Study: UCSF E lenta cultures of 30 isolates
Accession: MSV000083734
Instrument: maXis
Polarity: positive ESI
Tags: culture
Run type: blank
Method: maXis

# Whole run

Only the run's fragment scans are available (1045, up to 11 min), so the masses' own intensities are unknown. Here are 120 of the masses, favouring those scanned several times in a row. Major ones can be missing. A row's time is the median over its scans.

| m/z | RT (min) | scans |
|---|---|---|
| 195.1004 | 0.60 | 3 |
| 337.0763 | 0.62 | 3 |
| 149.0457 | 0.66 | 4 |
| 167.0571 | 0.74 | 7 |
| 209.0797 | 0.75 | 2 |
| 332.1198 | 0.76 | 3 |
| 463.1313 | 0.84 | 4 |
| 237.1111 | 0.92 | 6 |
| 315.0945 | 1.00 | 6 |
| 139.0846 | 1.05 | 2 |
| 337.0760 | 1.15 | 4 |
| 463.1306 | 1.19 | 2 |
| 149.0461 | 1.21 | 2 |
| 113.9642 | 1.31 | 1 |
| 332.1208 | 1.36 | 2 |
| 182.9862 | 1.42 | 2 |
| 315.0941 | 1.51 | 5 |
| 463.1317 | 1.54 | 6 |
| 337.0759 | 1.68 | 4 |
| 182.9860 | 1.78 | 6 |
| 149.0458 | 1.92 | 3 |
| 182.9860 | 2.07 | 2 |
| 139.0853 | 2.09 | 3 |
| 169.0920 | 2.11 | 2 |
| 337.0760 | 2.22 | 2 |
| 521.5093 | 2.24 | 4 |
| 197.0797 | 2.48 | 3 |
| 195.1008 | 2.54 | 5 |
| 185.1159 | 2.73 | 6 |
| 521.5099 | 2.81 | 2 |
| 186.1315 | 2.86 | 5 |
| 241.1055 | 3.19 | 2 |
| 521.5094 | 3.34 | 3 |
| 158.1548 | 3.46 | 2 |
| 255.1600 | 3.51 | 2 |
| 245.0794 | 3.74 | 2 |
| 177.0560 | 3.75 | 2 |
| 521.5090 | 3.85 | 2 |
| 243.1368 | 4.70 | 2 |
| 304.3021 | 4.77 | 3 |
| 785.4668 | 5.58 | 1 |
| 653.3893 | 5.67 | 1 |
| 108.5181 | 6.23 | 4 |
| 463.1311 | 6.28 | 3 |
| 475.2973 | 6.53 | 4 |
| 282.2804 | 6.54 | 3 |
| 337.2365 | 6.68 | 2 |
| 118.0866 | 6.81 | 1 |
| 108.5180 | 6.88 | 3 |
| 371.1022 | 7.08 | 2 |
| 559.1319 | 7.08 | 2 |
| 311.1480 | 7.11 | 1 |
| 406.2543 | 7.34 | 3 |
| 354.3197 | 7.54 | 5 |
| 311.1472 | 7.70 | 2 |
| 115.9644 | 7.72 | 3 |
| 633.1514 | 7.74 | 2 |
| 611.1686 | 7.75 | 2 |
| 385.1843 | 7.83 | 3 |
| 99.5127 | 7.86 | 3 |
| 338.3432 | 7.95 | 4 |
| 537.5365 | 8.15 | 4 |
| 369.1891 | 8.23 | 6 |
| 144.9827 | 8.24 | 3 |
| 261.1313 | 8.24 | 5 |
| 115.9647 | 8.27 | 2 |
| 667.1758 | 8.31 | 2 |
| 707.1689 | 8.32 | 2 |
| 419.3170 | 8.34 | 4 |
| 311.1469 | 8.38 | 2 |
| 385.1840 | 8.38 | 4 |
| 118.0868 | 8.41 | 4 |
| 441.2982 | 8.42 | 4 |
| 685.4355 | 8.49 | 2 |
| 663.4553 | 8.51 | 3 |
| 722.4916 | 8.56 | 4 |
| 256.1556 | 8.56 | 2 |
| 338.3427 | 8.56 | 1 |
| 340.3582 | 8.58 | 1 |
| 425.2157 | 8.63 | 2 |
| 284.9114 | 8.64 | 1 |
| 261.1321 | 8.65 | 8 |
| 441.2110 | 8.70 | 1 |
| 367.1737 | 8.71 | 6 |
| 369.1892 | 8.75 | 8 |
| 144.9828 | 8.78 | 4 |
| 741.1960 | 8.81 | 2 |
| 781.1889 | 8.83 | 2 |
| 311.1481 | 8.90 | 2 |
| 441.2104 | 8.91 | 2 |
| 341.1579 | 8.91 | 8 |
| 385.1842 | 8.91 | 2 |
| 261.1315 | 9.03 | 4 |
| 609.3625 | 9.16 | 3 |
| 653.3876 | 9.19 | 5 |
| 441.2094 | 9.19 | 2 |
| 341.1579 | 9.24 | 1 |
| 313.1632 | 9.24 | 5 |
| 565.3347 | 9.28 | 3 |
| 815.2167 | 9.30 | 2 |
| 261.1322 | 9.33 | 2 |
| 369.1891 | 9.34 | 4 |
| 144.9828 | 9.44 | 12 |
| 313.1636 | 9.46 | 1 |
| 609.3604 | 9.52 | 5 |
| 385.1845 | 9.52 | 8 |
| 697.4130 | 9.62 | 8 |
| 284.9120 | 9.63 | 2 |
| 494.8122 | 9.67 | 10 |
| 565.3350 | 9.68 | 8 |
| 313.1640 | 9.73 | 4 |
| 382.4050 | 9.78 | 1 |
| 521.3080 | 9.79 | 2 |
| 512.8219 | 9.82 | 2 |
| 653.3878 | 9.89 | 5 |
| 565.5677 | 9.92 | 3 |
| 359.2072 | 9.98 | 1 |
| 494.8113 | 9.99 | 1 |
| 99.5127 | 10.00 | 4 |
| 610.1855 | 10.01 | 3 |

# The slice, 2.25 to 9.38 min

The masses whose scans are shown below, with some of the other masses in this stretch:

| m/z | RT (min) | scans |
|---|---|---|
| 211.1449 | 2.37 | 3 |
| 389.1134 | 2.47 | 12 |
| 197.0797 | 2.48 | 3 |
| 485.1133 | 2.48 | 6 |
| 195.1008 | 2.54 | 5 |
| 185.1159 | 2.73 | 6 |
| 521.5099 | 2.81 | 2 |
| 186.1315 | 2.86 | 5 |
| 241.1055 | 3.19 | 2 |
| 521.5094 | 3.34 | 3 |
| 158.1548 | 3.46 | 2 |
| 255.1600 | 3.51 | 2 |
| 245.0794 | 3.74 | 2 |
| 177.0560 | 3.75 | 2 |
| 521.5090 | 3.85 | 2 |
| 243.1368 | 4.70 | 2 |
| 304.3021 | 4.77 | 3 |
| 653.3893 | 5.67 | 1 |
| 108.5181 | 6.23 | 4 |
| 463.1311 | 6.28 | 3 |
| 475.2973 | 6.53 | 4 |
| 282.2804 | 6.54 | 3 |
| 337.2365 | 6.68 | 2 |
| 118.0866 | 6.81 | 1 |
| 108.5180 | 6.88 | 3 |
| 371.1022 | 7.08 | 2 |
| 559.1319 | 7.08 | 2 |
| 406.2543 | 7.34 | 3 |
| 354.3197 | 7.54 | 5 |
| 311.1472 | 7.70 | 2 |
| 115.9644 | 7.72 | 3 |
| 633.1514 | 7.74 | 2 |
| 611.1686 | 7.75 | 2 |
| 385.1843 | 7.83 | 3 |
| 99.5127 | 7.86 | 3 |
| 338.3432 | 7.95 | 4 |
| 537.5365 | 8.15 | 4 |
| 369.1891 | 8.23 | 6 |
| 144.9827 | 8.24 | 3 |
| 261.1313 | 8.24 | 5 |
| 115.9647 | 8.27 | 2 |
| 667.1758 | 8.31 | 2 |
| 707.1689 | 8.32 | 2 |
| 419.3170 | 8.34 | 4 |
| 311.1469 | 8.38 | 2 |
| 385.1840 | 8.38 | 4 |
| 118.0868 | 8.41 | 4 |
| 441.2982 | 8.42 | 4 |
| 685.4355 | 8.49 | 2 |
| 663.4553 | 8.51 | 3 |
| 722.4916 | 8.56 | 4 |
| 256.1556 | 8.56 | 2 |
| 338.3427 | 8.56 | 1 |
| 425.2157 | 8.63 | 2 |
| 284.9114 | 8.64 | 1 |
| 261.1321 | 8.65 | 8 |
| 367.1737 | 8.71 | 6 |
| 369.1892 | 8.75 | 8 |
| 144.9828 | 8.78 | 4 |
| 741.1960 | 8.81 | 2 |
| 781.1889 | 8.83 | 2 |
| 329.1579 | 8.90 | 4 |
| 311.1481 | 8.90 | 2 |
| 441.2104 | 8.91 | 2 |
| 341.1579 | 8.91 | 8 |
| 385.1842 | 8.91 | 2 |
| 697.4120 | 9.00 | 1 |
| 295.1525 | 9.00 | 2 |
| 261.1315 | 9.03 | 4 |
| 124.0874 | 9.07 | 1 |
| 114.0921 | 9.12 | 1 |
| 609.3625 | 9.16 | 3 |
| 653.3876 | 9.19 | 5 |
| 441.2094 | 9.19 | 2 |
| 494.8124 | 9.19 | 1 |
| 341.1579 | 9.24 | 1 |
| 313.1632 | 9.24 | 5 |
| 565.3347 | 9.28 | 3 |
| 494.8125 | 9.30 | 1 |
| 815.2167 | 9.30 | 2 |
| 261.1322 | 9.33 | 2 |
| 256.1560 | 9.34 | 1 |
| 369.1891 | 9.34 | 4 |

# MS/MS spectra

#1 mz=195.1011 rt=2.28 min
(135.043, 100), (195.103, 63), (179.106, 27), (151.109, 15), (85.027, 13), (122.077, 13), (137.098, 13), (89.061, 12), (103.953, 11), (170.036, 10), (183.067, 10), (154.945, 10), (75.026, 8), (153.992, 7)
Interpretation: Ion formula probably C11H15O3+. A better scan would help confirm this.

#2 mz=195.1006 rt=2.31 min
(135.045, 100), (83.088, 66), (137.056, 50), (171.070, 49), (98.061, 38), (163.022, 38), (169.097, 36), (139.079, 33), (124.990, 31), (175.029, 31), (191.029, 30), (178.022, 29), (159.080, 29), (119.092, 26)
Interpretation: Ion formula probably C11H15O3+. A better scan would help confirm this.

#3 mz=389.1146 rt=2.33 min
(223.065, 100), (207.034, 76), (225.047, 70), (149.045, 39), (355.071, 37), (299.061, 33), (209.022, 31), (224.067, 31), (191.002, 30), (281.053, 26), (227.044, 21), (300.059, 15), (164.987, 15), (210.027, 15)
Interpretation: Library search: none. Formula: undetermined.

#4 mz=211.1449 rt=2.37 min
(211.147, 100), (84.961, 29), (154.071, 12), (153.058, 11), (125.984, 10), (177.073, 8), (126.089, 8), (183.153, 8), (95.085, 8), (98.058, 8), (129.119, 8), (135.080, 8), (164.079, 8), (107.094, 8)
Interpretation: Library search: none. Formula: undetermined. Fragments with one fitting formula: 95.085 C7H11+.

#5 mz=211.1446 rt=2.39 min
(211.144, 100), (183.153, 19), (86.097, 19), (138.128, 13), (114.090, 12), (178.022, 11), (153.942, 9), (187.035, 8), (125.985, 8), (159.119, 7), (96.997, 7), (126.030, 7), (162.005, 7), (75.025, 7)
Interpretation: Composition C11H19N2O2+; not identified further.

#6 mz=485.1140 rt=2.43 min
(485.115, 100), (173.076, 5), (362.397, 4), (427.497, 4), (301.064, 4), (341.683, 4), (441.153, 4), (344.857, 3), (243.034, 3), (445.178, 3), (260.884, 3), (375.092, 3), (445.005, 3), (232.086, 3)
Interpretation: Ion formula probably C23H21F3N2NaO3S+. Another ion of the same compound would help confirm this.

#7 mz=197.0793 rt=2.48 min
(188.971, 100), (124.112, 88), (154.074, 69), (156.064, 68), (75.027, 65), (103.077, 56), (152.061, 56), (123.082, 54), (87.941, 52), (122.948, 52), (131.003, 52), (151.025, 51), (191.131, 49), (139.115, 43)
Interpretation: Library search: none. Formula: undetermined. Losses from the precursor: HNCO to 154.074.

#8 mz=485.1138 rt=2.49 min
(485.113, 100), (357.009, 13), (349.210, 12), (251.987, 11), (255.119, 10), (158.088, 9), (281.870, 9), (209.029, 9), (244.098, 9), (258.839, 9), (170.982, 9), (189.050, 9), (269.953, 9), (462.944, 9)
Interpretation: Ion formula probably C23H21F3N2NaO3S+. Another ion of the same compound would help confirm this. (p = 0.63)

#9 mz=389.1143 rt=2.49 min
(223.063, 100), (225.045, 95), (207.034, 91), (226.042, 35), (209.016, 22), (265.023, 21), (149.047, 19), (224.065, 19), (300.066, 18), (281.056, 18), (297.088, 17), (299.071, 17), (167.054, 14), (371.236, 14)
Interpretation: Reads as siloxane background ion. (p = 0.76)

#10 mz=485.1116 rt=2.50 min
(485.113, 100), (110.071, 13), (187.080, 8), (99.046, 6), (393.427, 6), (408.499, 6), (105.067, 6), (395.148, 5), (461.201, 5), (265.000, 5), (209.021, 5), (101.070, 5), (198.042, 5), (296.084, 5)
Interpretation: Ion formula probably C23H21F3N2NaO3S+. Another ion of the same compound would help confirm this. (p = 0.64)

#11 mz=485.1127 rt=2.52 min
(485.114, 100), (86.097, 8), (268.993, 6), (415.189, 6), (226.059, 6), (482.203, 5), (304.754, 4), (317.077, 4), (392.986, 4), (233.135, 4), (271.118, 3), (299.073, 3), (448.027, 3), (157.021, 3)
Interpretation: Ion formula probably C23H21F3N2NaO3S+. Another ion of the same compound would help confirm this.

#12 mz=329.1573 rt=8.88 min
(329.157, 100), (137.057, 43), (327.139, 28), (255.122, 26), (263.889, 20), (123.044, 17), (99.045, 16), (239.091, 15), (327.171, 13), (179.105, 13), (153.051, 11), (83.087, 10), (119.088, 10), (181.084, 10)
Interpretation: Ion formula probably C14H26NaO7+. Another ion of the same compound would help confirm this.

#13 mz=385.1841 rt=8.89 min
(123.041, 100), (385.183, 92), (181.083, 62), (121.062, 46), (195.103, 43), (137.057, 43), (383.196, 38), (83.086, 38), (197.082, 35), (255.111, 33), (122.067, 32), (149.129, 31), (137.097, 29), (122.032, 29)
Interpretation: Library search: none. Formula: undetermined. Fragments with one fitting formula: 137.097 C9H13O+, 83.086 C6H11+.

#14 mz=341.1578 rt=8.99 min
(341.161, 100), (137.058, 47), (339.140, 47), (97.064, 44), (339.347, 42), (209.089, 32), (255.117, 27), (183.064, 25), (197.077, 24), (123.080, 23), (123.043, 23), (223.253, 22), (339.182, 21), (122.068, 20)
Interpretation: Ion formula probably C16H22N4NaO3+. Another ion of the same compound would help confirm this.

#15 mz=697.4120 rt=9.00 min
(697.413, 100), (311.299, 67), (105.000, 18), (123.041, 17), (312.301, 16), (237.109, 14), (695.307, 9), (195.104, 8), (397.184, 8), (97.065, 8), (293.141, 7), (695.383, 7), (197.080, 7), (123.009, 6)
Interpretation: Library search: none. Formula: undetermined. Fragments with one fitting formula: 97.065 C6H9O+.

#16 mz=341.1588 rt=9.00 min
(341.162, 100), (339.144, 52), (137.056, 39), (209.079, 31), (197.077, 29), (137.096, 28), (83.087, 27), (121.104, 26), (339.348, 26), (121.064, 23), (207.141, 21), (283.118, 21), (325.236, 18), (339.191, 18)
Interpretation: Ion formula probably C16H22N4NaO3+. Another ion of the same compound would help confirm this.

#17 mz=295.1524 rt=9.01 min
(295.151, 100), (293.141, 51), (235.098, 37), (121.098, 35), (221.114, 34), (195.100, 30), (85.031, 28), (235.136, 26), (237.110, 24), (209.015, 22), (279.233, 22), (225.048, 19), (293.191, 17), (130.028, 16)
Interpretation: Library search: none. Formula: undetermined.

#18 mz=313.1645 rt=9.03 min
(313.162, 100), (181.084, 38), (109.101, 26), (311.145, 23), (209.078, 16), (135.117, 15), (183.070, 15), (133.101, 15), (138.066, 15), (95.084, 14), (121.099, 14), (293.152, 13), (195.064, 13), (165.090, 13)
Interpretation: Ion formula probably C14H26NaO6+. The call may need more than this one scan.

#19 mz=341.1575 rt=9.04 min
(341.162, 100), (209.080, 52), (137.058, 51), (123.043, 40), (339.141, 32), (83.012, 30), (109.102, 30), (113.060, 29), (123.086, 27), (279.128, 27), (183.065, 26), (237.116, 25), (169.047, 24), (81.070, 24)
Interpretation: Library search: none. Formula: undetermined. Fragments with one fitting formula: 109.102 C8H13+, 81.070 C6H9+.

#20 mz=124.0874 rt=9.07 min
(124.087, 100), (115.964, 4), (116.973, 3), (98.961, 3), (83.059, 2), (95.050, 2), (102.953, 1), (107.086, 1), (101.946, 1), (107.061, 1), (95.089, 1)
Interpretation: Ion formula probably C6H10N3+. A better scan would help confirm this.

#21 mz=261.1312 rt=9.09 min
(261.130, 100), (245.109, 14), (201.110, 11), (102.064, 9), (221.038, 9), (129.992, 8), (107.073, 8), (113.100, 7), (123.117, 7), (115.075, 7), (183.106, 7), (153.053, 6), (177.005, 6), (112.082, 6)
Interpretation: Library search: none. Formula: undetermined. Losses from the precursor: C2H4O2 to 201.110. Fragments with one fitting formula: 123.117 C9H15+.

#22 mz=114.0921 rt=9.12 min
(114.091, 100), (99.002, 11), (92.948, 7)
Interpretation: Composition C6H12NO+; not identified further. A better scan would help confirm this.

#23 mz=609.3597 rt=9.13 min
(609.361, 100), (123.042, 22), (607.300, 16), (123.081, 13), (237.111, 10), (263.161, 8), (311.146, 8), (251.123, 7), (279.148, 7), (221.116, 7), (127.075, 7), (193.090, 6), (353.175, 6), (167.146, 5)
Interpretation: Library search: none. Formula: undetermined. Fragments with one fitting formula: 123.081 C8H11O+.

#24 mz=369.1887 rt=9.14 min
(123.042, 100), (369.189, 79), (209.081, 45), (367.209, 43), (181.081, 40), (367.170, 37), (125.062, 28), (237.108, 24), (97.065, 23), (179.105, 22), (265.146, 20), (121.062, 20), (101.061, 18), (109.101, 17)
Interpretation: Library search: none. Formula: undetermined. Fragments with one fitting formula: 109.101 C8H13+.

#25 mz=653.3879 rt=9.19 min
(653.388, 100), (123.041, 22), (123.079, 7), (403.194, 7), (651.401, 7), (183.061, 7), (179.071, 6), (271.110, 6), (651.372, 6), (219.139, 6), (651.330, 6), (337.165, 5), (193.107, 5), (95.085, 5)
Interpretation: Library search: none. Formula: undetermined. Fragments with one fitting formula: 95.085 C7H11+.

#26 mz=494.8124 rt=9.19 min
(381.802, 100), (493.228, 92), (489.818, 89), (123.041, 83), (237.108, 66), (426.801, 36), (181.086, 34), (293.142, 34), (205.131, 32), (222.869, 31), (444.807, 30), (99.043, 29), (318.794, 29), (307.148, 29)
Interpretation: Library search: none. Formula: undetermined.

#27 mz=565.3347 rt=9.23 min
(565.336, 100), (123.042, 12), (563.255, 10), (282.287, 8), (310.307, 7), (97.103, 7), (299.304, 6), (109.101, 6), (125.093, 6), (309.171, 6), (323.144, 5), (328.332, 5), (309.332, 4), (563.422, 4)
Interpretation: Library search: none. Formula: undetermined. Fragments with one fitting formula: 109.101 C8H13+.

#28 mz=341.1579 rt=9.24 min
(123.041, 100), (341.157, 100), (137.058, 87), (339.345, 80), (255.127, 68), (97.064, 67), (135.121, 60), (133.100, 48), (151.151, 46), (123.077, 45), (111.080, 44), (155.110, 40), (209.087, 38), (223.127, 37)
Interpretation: Ion formula probably C16H22N4NaO3+. Another ion of the same compound would help confirm this. (p = 0.61)

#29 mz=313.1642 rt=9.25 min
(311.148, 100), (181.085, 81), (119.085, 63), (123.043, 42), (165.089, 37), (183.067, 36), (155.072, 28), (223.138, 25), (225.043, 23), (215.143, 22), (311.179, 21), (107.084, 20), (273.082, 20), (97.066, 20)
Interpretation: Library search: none. Formula: undetermined. Fragments with one fitting formula: 119.085 C9H11+, 97.066 C6H9O+.

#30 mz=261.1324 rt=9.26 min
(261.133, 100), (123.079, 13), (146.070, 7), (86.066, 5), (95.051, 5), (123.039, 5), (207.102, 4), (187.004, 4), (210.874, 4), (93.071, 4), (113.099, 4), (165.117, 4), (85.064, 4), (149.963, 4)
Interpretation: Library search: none. Formula: undetermined. Losses from the precursor: 3 H2O to 207.102. Fragments with one fitting formula: 93.071 C7H9+.

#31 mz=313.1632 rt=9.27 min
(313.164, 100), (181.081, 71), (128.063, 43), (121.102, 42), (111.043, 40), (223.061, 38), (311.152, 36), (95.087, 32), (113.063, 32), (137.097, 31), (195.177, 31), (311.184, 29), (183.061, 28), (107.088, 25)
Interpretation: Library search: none. Formula: undetermined. Fragments with one fitting formula: 137.097 C9H13O+, 95.087 C7H11+.

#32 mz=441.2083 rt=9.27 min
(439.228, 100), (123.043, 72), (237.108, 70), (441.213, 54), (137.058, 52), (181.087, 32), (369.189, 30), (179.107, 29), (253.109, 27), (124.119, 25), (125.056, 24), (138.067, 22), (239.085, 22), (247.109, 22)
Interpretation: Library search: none. Formula: undetermined.

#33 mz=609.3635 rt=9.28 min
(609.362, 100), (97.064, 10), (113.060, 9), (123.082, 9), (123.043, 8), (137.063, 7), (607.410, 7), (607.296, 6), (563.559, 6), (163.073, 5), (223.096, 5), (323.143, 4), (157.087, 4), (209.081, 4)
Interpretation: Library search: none. Formula: undetermined. Fragments with one fitting formula: 157.087 C8H13O3+.

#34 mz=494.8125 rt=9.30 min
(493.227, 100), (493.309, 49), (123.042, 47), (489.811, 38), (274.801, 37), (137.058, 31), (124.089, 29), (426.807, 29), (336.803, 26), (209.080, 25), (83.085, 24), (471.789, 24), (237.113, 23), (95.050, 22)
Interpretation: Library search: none. Formula: undetermined. Fragments with one fitting formula: 83.085 C6H11+.

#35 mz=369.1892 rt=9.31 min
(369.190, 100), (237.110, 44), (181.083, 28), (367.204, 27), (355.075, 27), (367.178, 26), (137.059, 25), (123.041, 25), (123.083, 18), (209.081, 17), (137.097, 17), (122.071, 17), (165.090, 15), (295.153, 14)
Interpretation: Ion formula probably C19H29O7+. A better scan would help confirm this.

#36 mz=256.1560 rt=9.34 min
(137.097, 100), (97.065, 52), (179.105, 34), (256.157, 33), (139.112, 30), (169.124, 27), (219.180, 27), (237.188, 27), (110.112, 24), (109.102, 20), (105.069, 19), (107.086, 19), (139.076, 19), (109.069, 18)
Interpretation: Ion formula probably C13H22NO4+. A better scan would help confirm this.

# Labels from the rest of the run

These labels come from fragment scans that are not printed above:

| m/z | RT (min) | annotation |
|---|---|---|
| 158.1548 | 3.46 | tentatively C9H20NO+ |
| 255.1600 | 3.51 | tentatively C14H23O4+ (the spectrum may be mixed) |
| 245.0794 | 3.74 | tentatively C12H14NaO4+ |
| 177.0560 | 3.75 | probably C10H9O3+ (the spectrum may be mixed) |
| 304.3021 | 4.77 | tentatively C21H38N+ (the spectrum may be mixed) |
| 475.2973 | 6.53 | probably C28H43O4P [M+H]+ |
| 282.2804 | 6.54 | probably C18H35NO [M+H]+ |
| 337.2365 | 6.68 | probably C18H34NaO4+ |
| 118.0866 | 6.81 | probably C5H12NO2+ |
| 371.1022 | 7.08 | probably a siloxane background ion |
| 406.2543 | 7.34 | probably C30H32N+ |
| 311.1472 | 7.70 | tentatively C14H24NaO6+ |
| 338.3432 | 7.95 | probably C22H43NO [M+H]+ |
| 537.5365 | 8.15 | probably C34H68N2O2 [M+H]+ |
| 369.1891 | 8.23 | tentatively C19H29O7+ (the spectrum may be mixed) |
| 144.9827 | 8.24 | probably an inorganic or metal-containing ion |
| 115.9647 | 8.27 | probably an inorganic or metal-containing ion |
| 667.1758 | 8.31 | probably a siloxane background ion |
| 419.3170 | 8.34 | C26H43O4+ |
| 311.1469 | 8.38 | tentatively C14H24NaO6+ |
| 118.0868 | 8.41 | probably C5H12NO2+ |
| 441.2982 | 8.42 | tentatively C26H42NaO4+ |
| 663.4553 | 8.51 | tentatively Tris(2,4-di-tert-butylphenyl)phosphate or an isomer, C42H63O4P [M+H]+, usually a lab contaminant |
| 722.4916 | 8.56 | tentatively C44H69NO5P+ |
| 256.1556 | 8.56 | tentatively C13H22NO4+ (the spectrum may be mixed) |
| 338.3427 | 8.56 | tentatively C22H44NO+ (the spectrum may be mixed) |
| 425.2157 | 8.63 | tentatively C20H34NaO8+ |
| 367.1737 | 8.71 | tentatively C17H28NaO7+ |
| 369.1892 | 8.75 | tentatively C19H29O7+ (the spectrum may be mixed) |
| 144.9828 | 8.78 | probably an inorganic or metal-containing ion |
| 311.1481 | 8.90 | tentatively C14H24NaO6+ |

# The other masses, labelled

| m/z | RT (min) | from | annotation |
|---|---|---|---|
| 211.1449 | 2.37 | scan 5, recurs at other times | probably C11H19N2O2+ (perhaps background, or a peak's tail) |
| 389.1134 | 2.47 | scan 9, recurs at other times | probably a siloxane background ion (perhaps background, or a peak's tail) |
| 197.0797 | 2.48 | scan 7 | unassigned |
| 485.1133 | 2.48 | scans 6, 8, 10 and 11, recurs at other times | tentatively C23H21F3N2NaO3S+ (perhaps background, or a peak's tail) |
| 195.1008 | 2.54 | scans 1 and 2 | tentatively C11H15O3+ |
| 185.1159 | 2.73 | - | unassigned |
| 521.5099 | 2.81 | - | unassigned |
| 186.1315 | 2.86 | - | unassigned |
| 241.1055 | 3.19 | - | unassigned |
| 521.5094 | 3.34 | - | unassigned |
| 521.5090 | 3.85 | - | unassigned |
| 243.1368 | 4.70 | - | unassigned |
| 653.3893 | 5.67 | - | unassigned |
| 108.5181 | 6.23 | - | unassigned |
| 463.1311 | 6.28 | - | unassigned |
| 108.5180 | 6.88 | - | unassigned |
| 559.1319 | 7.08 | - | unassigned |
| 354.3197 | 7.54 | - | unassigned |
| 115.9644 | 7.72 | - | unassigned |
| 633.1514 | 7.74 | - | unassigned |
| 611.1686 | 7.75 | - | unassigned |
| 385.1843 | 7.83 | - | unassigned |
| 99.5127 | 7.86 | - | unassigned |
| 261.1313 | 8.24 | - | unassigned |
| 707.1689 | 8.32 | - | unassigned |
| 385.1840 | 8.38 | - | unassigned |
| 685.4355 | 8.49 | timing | probably [M+Na]+ of the molecule that gives 663.4553 (tentatively Tris(2,4-di-tert-butylphenyl)phosphate or an isomer), usually a lab contaminant |
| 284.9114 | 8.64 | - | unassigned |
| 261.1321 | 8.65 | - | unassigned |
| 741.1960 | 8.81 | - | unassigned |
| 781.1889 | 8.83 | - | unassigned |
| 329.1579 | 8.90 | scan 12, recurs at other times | tentatively C14H26NaO7+ (perhaps background, or a peak's tail) |
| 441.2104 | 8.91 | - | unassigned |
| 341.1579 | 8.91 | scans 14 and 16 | tentatively C16H22N4NaO3+ |
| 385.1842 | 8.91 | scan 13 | unassigned |
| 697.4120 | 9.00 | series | likely a PEG-type polymer or detergent, in a series 44.026 Da apart in neutral mass |
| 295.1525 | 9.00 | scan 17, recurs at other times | unassigned (perhaps background, or a peak's tail) |
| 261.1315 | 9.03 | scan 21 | unassigned |
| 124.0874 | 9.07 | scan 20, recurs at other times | tentatively C6H10N3+ (perhaps background, or a peak's tail) |
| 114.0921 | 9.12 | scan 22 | probably C6H12NO+ |
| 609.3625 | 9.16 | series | likely a PEG-type polymer or detergent, in a series 44.026 Da apart in neutral mass |
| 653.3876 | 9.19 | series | likely a PEG-type polymer or detergent, in a series 44.026 Da apart in neutral mass |
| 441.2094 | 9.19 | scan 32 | unassigned |
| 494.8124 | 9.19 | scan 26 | unassigned |
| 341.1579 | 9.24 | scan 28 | tentatively C16H22N4NaO3+ |
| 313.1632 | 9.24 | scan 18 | tentatively C14H26NaO6+ |
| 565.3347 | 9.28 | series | likely a PEG-type polymer or detergent, in a series 44.026 Da apart in neutral mass |
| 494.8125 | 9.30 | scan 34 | unassigned |
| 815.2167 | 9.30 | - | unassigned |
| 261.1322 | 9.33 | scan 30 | unassigned |
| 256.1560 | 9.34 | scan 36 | tentatively C13H22NO4+ |
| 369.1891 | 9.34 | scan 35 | tentatively C19H29O7+ |

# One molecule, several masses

- At 8.51 min, 2 masses probably come from one molecule, tentatively Tris(2,4-di-tert-butylphenyl)phosphate or an isomer (C42H63O4P), usually a lab contaminant: 663.4553 [M+H]+ and 685.4355 [M+Na]+.